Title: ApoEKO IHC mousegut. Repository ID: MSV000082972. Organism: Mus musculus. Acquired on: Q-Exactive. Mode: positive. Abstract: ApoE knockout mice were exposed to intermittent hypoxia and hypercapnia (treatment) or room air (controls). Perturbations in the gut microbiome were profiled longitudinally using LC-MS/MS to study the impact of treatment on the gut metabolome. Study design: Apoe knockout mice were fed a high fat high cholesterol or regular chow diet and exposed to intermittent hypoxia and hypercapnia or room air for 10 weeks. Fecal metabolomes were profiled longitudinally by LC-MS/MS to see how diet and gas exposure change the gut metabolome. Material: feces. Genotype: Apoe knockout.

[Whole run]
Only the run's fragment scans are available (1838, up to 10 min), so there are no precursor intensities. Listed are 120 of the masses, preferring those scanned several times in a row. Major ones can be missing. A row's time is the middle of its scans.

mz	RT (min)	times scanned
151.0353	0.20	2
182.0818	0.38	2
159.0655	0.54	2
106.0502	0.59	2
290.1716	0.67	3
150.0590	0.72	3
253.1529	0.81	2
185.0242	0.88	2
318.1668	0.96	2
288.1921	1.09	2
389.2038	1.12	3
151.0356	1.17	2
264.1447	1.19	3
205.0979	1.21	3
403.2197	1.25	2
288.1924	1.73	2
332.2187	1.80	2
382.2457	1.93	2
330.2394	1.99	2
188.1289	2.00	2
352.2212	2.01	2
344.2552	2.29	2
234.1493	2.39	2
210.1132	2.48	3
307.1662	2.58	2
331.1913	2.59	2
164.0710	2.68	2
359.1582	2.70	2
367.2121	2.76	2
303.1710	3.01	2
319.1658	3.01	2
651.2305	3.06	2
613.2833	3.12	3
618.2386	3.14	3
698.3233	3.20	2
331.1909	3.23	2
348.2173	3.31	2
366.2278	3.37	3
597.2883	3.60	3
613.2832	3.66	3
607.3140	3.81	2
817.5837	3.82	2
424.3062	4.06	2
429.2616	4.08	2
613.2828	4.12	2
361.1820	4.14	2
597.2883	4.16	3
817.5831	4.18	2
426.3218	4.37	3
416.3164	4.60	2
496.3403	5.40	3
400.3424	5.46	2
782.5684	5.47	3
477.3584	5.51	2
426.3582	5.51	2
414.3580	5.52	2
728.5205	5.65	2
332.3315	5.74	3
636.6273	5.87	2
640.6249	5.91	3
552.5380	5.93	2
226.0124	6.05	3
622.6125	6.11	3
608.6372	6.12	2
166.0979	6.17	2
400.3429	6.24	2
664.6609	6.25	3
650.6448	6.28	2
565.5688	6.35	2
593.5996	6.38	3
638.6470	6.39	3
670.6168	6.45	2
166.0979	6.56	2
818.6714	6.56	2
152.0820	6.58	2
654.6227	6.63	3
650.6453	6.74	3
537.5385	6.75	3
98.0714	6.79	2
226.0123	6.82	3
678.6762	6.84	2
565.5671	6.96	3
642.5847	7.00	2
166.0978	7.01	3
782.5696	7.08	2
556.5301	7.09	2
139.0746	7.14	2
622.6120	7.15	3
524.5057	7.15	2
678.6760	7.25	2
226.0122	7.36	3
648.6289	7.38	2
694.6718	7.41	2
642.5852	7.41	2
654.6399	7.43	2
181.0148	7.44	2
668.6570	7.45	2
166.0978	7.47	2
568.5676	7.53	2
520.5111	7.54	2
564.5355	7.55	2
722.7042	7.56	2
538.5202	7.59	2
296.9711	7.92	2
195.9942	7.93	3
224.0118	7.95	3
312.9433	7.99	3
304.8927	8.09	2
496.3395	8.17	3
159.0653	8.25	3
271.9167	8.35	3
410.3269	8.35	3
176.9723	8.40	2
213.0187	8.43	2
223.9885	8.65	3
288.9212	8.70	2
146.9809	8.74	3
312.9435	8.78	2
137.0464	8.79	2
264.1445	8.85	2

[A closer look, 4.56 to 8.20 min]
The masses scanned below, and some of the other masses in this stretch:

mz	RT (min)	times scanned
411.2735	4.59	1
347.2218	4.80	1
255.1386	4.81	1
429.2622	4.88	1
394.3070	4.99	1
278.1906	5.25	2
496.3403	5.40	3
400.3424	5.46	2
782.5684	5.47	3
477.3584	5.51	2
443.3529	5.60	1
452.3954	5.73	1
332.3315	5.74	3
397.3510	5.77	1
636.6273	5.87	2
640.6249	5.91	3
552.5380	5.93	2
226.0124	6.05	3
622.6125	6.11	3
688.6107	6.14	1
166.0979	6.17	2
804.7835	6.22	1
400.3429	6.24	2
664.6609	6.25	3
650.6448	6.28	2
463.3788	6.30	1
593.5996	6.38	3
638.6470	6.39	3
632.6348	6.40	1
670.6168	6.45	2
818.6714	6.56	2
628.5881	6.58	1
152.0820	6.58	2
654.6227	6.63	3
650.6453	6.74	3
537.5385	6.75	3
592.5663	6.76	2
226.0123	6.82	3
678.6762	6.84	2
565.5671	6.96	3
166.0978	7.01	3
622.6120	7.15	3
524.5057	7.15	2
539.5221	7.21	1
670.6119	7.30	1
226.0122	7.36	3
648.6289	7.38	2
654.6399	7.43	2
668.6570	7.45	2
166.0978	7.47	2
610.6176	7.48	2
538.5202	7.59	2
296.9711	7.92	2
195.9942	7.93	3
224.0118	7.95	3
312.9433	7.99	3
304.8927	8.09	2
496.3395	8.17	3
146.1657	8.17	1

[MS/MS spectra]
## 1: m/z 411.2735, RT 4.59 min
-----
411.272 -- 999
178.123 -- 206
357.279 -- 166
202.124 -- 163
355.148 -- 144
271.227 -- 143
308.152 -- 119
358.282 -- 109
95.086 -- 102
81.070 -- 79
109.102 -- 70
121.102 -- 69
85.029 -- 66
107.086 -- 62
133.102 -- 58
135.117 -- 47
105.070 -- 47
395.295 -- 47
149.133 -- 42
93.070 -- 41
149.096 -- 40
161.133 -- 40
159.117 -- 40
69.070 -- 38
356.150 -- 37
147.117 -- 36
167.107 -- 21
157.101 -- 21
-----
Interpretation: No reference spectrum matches. No confident formula. Small ions: 161.133 C12H17+, 159.117 C12H15+, 157.101 C12H13+, 149.133 C11H17+, 147.117 C11H15+, 135.117 C10H15+, 133.102 C10H13+, 121.102 C9H13+, 109.102 C8H13+, 107.086 C8H11+, 105.070 C8H9+, 95.086 C7H11+, 93.070 C7H9+, 85.029 C4H5O2+, 81.070 C6H9+, 69.070 C5H9+.

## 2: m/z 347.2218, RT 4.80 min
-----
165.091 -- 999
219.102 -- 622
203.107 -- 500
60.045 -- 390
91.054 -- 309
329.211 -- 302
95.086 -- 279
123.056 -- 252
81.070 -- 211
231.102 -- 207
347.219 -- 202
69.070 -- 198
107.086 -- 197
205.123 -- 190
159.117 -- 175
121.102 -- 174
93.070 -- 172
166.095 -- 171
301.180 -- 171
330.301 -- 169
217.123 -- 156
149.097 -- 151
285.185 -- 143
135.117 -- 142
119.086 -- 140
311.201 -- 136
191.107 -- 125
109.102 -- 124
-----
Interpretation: C21H31O4+; most likely C21H30O4 as [M+H]+. No structure assigned. Estimated probability 0.90.
Peak assignments:
  m/z 69.070 C5H9+
  m/z 81.070 C6H9+
  m/z 91.054 C7H7+
  m/z 93.070 C7H9+
  m/z 95.086 C7H11+
  m/z 107.086 C8H11+
  m/z 109.102 C8H13+
  m/z 119.086 C9H11+
  m/z 121.102 C9H13+
  m/z 135.117 C10H15+
  m/z 149.097 C10H13O+ (loss of C11H18O3)
  m/z 159.117 C12H15+ (loss of C9H16O4)
  m/z 165.091 C10H13O2+ (loss of C11H18O2)
  m/z 191.107 C12H15O2+ (loss of C9H16O2)
  m/z 203.107 C13H15O2+ (loss of C8H16O2)
  m/z 205.123 C13H17O2+ (loss of C8H14O2)
  m/z 217.123 C14H17O2+ (loss of C7H14O2)
  m/z 219.102 C13H15O3+ (loss of C8H16O)
  m/z 231.102 C14H15O3+ (loss of C7H16O)
  m/z 285.185 C19H25O2+ (loss of C2H6O2)
  m/z 301.180 C19H25O3+ (loss of C2H6O)
  m/z 311.201 C21H27O2+ (loss of 2 H2O)
  m/z 329.211 C21H29O3+ (loss of H2O)
  m/z 347.219 precursor
Structure candidates for C21H30O4 [M+H]+, most likely first:
  0.34 7'-carboxy-alpha-tocotrienol, CC(=CCCC1(C)CCc2c(C)c(O)c(C)c(C)c2O1)CCC(=O)O
  0.07 CC(=O)Oc1c(C)c(C)c2c(c1C)CCC(C)(CCCC1(C)CO1)O2
  0.05 CCOC(=O)C(C)=CCCC1(C)CCc2c(C)c(O)c(C)c(C)c2O1
  0.54 not listed

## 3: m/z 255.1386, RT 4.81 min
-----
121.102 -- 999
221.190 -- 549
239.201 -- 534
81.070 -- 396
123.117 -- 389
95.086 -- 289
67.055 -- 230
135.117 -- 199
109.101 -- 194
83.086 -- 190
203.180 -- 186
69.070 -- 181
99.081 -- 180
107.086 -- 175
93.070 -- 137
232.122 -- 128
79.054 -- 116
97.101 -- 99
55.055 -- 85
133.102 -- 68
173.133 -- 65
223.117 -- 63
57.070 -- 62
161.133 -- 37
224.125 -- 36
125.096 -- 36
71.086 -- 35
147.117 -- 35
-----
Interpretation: Best ion formula, uncertain: C17H19O2+. The call may need more than this one scan. Estimated probability 0.54.
Peak assignments:
  m/z 55.055 C4H7+
  m/z 57.070 C4H9+ (loss of C13H10O2)
  m/z 67.055 C5H7+ (loss of C12H12O2)
  m/z 69.070 C5H9+ (loss of C12H10O2)
  m/z 79.054 C6H7+ (loss of C11H12O2)
  m/z 81.070 C6H9+ (loss of C11H10O2)
  m/z 83.086 C6H11+ (loss of C11H8O2)
  m/z 93.070 C7H9+ (loss of C10H10O2)
  m/z 95.086 C7H11+ (loss of C10H8O2)
  m/z 97.101 C7H13+ (loss of C10H6O2)
  m/z 99.081 C6H11O+ (loss of C11H8O)
  m/z 107.086 C8H11+ (loss of C9H8O2)
  m/z 109.101 C8H13+ (loss of C9H6O2)
  m/z 121.102 C9H13+ (loss of C8H6O2)
  m/z 123.117 C9H15+ (loss of C8H4O2)
  m/z 133.102 C10H13+ (loss of C7H6O2)
  m/z 135.117 C10H15+ (loss of C7H4O2)
  m/z 173.133 C13H17+ (loss of C4H2O2)

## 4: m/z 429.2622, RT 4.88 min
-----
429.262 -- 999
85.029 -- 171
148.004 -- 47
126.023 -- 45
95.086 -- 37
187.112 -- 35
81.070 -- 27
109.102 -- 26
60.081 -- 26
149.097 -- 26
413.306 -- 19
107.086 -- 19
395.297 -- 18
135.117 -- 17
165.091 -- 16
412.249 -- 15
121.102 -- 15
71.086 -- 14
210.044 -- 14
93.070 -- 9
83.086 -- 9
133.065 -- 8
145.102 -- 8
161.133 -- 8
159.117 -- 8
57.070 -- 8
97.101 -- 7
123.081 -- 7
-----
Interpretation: C24H38NaO5+; most likely C24H38O5 as [M+Na]+. No structure assigned. This ion alone may not settle the call. Estimated probability 0.87.
Peak assignments:
  m/z 57.070 C4H9+
  m/z 71.086 C5H11+
  m/z 81.070 C6H9+
  m/z 83.086 C6H11+
  m/z 85.029 C4H5O2+
  m/z 93.070 C7H9+
  m/z 95.086 C7H11+
  m/z 97.101 C7H13+
  m/z 107.086 C8H11+
  m/z 109.102 C8H13+
  m/z 121.102 C9H13+
  m/z 123.081 C8H11O+
  m/z 133.065 C9H9O+
  m/z 135.117 C10H15+
  m/z 145.102 C11H13+
  m/z 149.097 C10H13O+
  m/z 159.117 C12H15+
  m/z 161.133 C12H17+
  m/z 165.091 C10H13O2+
  m/z 187.112 C13H15O+
  m/z 429.262 precursor

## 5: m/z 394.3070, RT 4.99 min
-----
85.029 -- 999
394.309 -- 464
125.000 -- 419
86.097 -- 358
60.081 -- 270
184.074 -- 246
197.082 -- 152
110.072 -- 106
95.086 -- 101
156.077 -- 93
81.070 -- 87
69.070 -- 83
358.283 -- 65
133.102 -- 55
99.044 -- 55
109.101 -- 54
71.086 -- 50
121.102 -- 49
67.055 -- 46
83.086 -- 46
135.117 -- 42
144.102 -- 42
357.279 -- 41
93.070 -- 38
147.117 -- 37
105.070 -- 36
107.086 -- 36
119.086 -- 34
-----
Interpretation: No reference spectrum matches. No confident formula. Small ions: 156.077 C6H10N3O2+, 133.102 C10H13+, 110.072 C5H8N3+, 109.101 C8H13+, 99.044 C5H7O2+, 95.086 C7H11+, 86.097 C5H12N+, 85.029 C4H5O2+, 81.070 C6H9+, 71.086 C5H11+, 69.070 C5H9+, 60.081 C3H10N+.

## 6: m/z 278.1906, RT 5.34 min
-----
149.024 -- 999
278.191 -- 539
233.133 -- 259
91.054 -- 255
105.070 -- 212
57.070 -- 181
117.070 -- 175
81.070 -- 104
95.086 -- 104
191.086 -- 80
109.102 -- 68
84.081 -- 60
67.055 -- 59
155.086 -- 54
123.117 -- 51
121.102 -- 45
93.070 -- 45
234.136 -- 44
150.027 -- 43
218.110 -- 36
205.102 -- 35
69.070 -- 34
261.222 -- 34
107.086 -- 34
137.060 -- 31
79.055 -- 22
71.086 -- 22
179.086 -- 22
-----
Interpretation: Composition C20H24N+; not identified further. Estimated probability 1.00. Likely class: Dibenzocycloheptenes.
Peak assignments:
  m/z 57.070 C4H9+
  m/z 67.055 C5H7+
  m/z 81.070 C6H9+ (loss of C14H15N)
  m/z 84.081 C5H10N+ (loss of C15H14)
  m/z 91.054 C7H7+ (loss of C13H17N)
  m/z 93.070 C7H9+ (loss of C13H15N)
  m/z 95.086 C7H11+ (loss of C13H13N)
  m/z 105.070 C8H9+ (loss of C12H15N)
  m/z 109.102 C8H13+ (loss of C12H11N)
  m/z 117.070 C9H9+ (loss of C11H15N)
  m/z 121.102 C9H13+ (loss of C11H11N)
  m/z 123.117 C9H15+ (loss of C11H9N)
  m/z 155.086 C12H11+ (loss of C8H13N)
  m/z 191.086 C15H11+ (loss of C5H13N)
  m/z 233.133 C18H17+ (loss of C2H7N)
  m/z 278.191 precursor

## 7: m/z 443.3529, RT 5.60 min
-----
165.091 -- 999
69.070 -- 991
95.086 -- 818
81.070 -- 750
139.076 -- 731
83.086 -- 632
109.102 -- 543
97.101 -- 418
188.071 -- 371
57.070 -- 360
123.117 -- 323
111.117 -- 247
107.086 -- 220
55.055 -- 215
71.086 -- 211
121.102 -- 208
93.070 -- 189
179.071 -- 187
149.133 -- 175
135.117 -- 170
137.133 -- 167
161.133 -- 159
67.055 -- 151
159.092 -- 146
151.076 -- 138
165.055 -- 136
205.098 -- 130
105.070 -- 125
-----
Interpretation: Composition C29H47O3+; not identified further. This scan alone may not settle the call. Estimated probability 0.97.
Peak assignments:
  m/z 55.055 C4H7+
  m/z 57.070 C4H9+
  m/z 67.055 C5H7+
  m/z 69.070 C5H9+
  m/z 71.086 C5H11+
  m/z 81.070 C6H9+
  m/z 83.086 C6H11+
  m/z 93.070 C7H9+
  m/z 95.086 C7H11+
  m/z 97.101 C7H13+
  m/z 105.070 C8H9+
  m/z 107.086 C8H11+
  m/z 109.102 C8H13+
  m/z 111.117 C8H15+
  m/z 121.102 C9H13+
  m/z 123.117 C9H15+
  m/z 135.117 C10H15+
  m/z 137.133 C10H17+
  m/z 139.076 C8H11O2+
  m/z 149.133 C11H17+
  m/z 151.076 C9H11O2+
  m/z 161.133 C12H17+
  m/z 165.055 C9H9O3+
  m/z 165.091 C10H13O2+
  m/z 179.071 C10H11O3+

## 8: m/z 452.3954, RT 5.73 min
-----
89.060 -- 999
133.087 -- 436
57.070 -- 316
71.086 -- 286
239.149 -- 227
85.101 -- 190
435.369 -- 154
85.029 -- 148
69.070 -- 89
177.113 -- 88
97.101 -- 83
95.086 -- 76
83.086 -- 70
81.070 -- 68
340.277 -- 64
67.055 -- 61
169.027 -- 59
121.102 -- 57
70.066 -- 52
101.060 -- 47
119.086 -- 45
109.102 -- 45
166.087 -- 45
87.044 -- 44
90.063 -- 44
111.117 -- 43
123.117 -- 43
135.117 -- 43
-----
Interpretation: [M+NH4]+ of C24H50O6; a weak lead is CCCCCCCCCCCCCCOCCOCCOCCOCCOCCO or something close to it. Estimated probability 0.53.
Peak assignments:
  m/z 57.070 C4H9+
  m/z 67.055 C5H7+
  m/z 69.070 C5H9+
  m/z 71.086 C5H11+
  m/z 81.070 C6H9+
  m/z 83.086 C6H11+
  m/z 85.029 C4H5O2+
  m/z 85.101 C6H13+
  m/z 87.044 C4H7O2+
  m/z 95.086 C7H11+
  m/z 97.101 C7H13+
  m/z 101.060 C5H9O2+
  m/z 109.102 C8H13+
  m/z 111.117 C8H15+
  m/z 119.086 C9H11+
  m/z 121.102 C9H13+
  m/z 123.117 C9H15+
  m/z 135.117 C10H15+
  m/z 239.149 C10H23O6+
  m/z 435.369 C24H51O6+ (loss of NH3)

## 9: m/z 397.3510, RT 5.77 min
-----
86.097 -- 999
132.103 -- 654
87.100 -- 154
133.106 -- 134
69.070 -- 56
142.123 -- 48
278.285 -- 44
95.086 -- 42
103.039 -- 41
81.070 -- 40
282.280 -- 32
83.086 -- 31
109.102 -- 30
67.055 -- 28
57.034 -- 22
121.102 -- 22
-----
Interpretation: A weak lead: FA 18:1 amide of leucine, C24H45NO3, [M+H]+. The selected precursor is its M+1 isotope peak. Estimated probability 0.50.

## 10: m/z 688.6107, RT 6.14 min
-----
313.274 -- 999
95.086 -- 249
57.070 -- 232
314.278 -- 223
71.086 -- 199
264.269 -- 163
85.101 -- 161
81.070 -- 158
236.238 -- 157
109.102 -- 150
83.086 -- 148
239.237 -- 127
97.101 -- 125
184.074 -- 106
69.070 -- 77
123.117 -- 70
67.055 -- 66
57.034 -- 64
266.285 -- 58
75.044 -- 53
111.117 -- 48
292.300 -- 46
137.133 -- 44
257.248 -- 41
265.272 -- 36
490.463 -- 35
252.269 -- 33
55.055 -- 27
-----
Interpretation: C40H82NO7+; most likely C40H78O7 as [M+NH4]+. No structure assigned. Estimated probability 0.90.
Peak assignments:
  m/z 57.034 C3H5O+
  m/z 57.070 C4H9+
  m/z 67.055 C5H7+
  m/z 69.070 C5H9+
  m/z 71.086 C5H11+
  m/z 75.044 C3H7O2+
  m/z 81.070 C6H9+
  m/z 83.086 C6H11+
  m/z 85.101 C6H13+
  m/z 95.086 C7H11+
  m/z 97.101 C7H13+
  m/z 109.102 C8H13+
  m/z 111.117 C8H15+
  m/z 123.117 C9H15+
  m/z 137.133 C10H17+
  m/z 236.238 C16H30N+
  m/z 239.237 C16H31O+
  m/z 257.248 C16H33O2+
  m/z 264.269 C18H34N+
  m/z 266.285 C18H36N+
  m/z 292.300 C20H38N+
  m/z 313.274 C19H37O3+
Structure candidates for C40H78O7 [M+NH4]+, most likely first:
  0.06 CCCCCCCCCCCCCCCCCC(=O)OCC(O)COCC(O)COC(=O)CCCCCCCCCCCCCCC (in silico)
  0.04 CCCCCCCCCCCCCCCCCC(=O)OCC(COC(=O)CCCCCCCCCCCCCCC)OCC(O)CO
  0.04 CCCCCCCCCCCCCCCCCC(=O)OCC(CO)OC(CO)COC(=O)CCCCCCCCCCCCCCC
  0.86 not listed

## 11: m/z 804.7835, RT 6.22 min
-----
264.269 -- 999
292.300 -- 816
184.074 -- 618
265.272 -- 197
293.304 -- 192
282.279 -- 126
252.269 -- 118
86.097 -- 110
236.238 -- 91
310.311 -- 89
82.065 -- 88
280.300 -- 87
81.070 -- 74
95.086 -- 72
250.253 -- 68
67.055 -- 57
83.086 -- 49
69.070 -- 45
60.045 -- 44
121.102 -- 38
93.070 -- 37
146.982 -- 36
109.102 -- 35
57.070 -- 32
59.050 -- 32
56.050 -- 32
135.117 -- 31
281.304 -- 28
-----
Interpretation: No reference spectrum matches. No confident formula. Small ions: 95.086 C7H11+, 86.097 C5H12N+, 82.065 C5H8N+, 81.070 C6H9+, 67.055 C5H7+.

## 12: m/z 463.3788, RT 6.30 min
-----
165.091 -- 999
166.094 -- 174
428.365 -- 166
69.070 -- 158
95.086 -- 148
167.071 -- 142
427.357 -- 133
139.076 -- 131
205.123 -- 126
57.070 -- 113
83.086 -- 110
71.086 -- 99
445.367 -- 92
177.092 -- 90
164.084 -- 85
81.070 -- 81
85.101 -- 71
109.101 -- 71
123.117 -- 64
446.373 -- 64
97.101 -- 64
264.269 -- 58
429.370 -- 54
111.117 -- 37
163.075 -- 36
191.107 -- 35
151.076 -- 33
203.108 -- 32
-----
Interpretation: [M+H]+ of C29H50O4; a weak lead is Cc1c(C)c2c(c(C)c1O)CCC(C)(CCCC(C)CCCC(C)(O)CCCC(C)(C)O)O2 or something close to it. Estimated probability 0.51. Likely class: Prenol lipids.
Peak assignments:
  m/z 57.070 C4H9+
  m/z 69.070 C5H9+
  m/z 71.086 C5H11+
  m/z 81.070 C6H9+
  m/z 83.086 C6H11+
  m/z 85.101 C6H13+
  m/z 95.086 C7H11+
  m/z 97.101 C7H13+
  m/z 109.101 C8H13+
  m/z 123.117 C9H15+
  m/z 139.076 C8H11O2+
  m/z 165.091 C10H13O2+
  m/z 167.071 C9H11O3+
  m/z 177.092 C11H13O2+
  m/z 205.123 C13H17O2+
  m/z 427.357 C29H47O2+ (loss of 2 H2O)
  m/z 428.365 C29H48O2+•
  m/z 445.367 C29H49O3+ (loss of H2O)
Structure candidates for C29H50O4 [M+H]+, most likely first:
  0.14 Cc1c(C)c2c(c(C)c1O)CCC(C)(CCCC(C)CCCC(C)(O)CCCC(C)(C)O)O2
  0.05 Cc1c(C)c2c(c(C)c1O)CCC(C)(CCCC(C)CC(O)CC(C)CCCC(C)(C)O)O2
  0.81 not listed

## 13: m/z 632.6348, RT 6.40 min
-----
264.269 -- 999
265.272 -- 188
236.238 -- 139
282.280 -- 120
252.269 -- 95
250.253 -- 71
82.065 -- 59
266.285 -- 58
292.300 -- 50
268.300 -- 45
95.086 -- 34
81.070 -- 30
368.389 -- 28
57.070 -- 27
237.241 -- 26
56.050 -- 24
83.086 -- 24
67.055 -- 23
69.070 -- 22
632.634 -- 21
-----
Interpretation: [M+H-H2O]+ of Cer 18:1;O2/24:0, C42H83NO3 (rule-based lipid annotation).
Peak assignments:
  m/z 82.065 C5H8N+
  m/z 236.238 C16H30N+
  m/z 250.253 C17H32N+
  m/z 252.269 C17H34N+
  m/z 264.269 C18H34N+
  m/z 266.285 C18H36N+
  m/z 268.300 C18H38N+
  m/z 282.280 C18H36NO+
  m/z 292.300 C20H38N+
  m/z 632.634 precursor

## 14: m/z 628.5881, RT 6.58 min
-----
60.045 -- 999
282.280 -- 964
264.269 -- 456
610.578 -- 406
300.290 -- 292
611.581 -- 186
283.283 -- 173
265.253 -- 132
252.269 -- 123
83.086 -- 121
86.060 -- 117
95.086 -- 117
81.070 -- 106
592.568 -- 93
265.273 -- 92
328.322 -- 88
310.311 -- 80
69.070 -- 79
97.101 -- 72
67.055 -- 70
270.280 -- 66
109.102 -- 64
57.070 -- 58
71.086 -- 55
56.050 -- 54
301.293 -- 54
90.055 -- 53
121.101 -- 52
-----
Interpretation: A weak lead: Cer 38:0;O4, C38H77NO5, [M+H]+. Estimated probability 0.59.
Peak assignments:
  m/z 56.050 C3H6N+
  m/z 57.070 C4H9+
  m/z 60.045 C2H6NO+
  m/z 67.055 C5H7+
  m/z 69.070 C5H9+
  m/z 71.086 C5H11+
  m/z 81.070 C6H9+
  m/z 83.086 C6H11+
  m/z 86.060 C4H8NO+
  m/z 90.055 C3H8NO2+
  m/z 95.086 C7H11+
  m/z 97.101 C7H13+
  m/z 109.102 C8H13+
  m/z 121.101 C9H13+
  m/z 252.269 C17H34N+
  m/z 264.269 C18H34N+
  m/z 265.253 C18H33O+
  m/z 270.280 C17H36NO+
  m/z 282.280 C18H36NO+
  m/z 300.290 C18H38NO2+
  m/z 310.311 C20H40NO+
  m/z 328.322 C20H42NO2+
  m/z 592.568 C38H74NO3+ (loss of 2 H2O)
  m/z 610.578 C38H76NO4+ (loss of H2O)

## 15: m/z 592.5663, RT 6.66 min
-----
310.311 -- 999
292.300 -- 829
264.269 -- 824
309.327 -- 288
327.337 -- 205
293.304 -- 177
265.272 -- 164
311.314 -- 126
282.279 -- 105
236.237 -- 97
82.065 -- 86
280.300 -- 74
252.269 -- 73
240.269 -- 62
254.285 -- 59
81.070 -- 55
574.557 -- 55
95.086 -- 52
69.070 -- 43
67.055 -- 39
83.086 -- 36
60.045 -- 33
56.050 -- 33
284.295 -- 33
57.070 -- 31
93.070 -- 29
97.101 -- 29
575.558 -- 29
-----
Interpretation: [M+H]+ of Cer 38:2;O2, C38H73NO3 (rule-based lipid annotation). Only the total of carbons and double bonds is known.
Peak assignments:
  m/z 69.070 C5H9+
  m/z 81.070 C6H9+
  m/z 82.065 C5H8N+
  m/z 95.086 C7H11+
  m/z 236.237 C16H30N+
  m/z 240.269 C16H34N+
  m/z 252.269 C17H34N+
  m/z 254.285 C17H36N+
  m/z 264.269 C18H34N+
  m/z 280.300 C19H38N+
  m/z 282.279 C18H36NO+
  m/z 292.300 C20H38N+
  m/z 310.311 C20H40NO+
  m/z 574.557 C38H72NO2+ (loss of H2O)

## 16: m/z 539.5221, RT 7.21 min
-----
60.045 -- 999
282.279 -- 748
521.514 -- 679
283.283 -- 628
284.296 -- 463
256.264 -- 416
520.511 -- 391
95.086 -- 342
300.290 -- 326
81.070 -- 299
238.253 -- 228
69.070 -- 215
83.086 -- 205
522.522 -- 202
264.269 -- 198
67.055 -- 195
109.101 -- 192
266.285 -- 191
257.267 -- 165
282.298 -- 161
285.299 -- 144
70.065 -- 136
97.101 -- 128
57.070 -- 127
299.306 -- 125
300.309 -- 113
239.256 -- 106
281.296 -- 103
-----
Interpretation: Likely the lipid Cer 34:1;O2 (C34H67NO3, [M+H]+). The selected precursor is its M+1 isotope peak. Estimated probability 0.78.

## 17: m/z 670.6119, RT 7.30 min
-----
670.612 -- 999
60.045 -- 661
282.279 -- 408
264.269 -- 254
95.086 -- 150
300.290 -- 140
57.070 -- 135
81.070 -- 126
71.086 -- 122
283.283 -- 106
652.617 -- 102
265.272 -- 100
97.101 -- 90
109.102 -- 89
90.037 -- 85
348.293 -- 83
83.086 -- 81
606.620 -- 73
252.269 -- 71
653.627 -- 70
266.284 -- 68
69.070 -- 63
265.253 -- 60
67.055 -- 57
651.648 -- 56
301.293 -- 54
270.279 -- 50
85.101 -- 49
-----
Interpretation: Likely the lipid Cer 42:2;O2 (C42H81NO3, [M+Na]+). This ion alone may not settle the call. Estimated probability 0.78.
Peak assignments:
  m/z 57.070 C4H9+
  m/z 60.045 C2H6NO+
  m/z 67.055 C5H7+
  m/z 69.070 C5H9+
  m/z 71.086 C5H11+
  m/z 81.070 C6H9+
  m/z 83.086 C6H11+
  m/z 85.101 C6H13+
  m/z 95.086 C7H11+
  m/z 97.101 C7H13+
  m/z 109.102 C8H13+
  m/z 252.269 C17H34N+
  m/z 264.269 C18H34N+
  m/z 265.253 C18H33O+
  m/z 266.284 C18H36N+
  m/z 270.279 C17H36NO+
  m/z 282.279 C18H36NO+
  m/z 300.290 C18H38NO2+
  m/z 606.620 C40H80NO2+ (loss of C2HNaO)
  m/z 670.612 precursor

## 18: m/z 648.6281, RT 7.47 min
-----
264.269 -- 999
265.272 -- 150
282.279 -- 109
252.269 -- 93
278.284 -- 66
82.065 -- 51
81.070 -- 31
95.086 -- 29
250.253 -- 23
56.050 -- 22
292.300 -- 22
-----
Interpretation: Elutes with scan 17, and together they fit one molecule, C42H81NO3, as [M+Na]+ there and [M+H]+ here. Level 3: Cer 18:1;O2/24:1 | C42H81NO3 | [M+H]+.
Peak assignments:
  m/z 82.065 C5H8N+
  m/z 252.269 C17H34N+
  m/z 264.269 C18H34N+
  m/z 278.284 C19H36N+
  m/z 282.279 C18H36NO+

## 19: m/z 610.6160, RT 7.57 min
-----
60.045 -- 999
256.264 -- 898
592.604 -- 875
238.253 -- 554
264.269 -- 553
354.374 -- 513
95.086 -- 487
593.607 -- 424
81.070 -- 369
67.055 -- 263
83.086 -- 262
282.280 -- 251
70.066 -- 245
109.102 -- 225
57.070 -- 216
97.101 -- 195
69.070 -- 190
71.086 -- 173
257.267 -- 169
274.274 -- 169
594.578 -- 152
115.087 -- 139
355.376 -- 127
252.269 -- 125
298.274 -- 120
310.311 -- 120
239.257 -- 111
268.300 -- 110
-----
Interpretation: A weak lead: Cer 39:0;O2, C39H79NO3, [M+H]+. Estimated probability 0.58.
Peak assignments:
  m/z 57.070 C4H9+
  m/z 60.045 C2H6NO+
  m/z 67.055 C5H7+
  m/z 69.070 C5H9+
  m/z 70.066 C4H8N+
  m/z 71.086 C5H11+
  m/z 81.070 C6H9+
  m/z 83.086 C6H11+
  m/z 95.086 C7H11+
  m/z 97.101 C7H13+
  m/z 109.102 C8H13+
  m/z 238.253 C16H32N+
  m/z 252.269 C17H34N+
  m/z 256.264 C16H34NO+
  m/z 264.269 C18H34N+
  m/z 268.300 C18H38N+
  m/z 274.274 C16H36NO2+
  m/z 282.280 C18H36NO+
  m/z 298.274 C18H36NO2+
  m/z 310.311 C20H40NO+
  m/z 354.374 C23H48NO+
  m/z 592.604 C39H78NO2+ (loss of H2O)

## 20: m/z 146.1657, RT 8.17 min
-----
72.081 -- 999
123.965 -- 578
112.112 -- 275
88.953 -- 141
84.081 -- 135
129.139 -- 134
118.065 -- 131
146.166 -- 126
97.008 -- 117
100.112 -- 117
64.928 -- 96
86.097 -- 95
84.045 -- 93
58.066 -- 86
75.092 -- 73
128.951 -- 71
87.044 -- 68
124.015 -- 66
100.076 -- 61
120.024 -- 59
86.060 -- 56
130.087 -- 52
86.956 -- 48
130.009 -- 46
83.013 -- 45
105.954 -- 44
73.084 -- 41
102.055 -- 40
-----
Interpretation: [M+H]+ of C7H19N3, probably spermidine, NCCCCNCCCN.

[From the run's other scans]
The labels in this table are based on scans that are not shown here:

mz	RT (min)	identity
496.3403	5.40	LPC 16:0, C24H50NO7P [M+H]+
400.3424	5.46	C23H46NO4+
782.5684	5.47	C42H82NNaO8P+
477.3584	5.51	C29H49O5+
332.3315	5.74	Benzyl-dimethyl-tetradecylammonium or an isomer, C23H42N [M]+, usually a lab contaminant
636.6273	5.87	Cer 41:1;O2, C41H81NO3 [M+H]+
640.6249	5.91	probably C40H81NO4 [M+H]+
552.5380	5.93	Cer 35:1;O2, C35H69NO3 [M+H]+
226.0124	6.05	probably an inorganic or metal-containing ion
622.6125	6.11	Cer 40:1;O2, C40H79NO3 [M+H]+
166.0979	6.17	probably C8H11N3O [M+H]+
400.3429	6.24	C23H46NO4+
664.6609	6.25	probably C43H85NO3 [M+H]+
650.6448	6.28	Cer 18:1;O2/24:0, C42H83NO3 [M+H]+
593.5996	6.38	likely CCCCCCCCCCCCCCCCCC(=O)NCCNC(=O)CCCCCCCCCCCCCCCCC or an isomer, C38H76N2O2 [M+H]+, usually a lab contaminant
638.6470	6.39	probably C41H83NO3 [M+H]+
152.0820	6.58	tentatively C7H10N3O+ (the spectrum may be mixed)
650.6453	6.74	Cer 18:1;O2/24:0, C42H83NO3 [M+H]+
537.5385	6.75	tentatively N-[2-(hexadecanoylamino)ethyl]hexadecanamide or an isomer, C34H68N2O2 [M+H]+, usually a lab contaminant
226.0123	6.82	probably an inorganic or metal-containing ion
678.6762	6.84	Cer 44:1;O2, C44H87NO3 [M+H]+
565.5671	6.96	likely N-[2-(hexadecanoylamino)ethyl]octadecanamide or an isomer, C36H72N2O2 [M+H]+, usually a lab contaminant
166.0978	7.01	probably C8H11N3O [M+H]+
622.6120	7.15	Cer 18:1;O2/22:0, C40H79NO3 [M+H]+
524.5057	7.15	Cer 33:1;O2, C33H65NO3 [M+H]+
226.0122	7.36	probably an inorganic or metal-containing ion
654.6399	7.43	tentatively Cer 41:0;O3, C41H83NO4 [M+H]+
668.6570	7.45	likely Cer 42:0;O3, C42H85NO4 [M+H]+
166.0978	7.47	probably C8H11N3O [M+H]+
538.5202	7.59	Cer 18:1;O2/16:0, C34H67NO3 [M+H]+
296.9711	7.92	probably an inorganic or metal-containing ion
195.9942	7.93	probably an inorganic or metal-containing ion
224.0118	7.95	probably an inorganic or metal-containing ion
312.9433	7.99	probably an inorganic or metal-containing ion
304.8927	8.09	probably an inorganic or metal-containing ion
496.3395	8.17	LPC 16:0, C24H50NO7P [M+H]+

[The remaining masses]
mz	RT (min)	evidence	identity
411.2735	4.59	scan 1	not assigned
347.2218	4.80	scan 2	probably C21H30O4 [M+H]+
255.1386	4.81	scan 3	tentatively C17H19O2+
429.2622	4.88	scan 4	probably C24H38O5 [M+Na]+
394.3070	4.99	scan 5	not assigned
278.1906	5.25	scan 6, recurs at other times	C20H24N+ (perhaps background, or a peak's tail)
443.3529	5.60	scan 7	probably C29H47O3+
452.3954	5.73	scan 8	tentatively CCCCCCCCCCCCCCOCCOCCOCCOCCOCCO or an isomer, C24H50O6 [M+NH4]+, usually a lab contaminant
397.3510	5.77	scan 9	perhaps an isotope peak of C24H46NO3+
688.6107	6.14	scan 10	probably C40H78O7 [M+NH4]+
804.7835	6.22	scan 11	not assigned
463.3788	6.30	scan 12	tentatively Cc1c(C)c2c(c(C)c1O)CCC(C)(CCCC(C)CCCC(C)(O)CCCC(C)(C)O)O2 or an isomer, C29H50O4 [M+H]+
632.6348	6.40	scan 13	Cer 18:1;O2/24:0, C42H83NO3 [M+H-H2O]+
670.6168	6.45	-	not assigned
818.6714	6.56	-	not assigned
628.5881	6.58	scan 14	tentatively Cer 38:0;O4, C38H77NO5 [M+H]+
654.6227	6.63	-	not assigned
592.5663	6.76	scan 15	Cer 38:2;O2, C38H73NO3 [M+H]+
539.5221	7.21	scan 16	perhaps an isotope peak of C34H68NO3+
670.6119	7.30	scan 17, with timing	probably [M+Na]+ of the molecule that gives 648.6289 (Cer 18:1;O2/24:1)
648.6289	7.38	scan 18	Cer 18:1;O2/24:1, C42H81NO3 [M+H]+
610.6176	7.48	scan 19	tentatively Cer 39:0;O2, C39H79NO3 [M+H]+
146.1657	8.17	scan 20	likely spermidine, C7H19N3 [M+H]+

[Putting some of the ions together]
- At 7.38 min, 2 masses probably come from one molecule, Cer 18:1;O2/24:1 (C42H81NO3): 648.6289 [M+H]+ and 670.6119 [M+Na]+.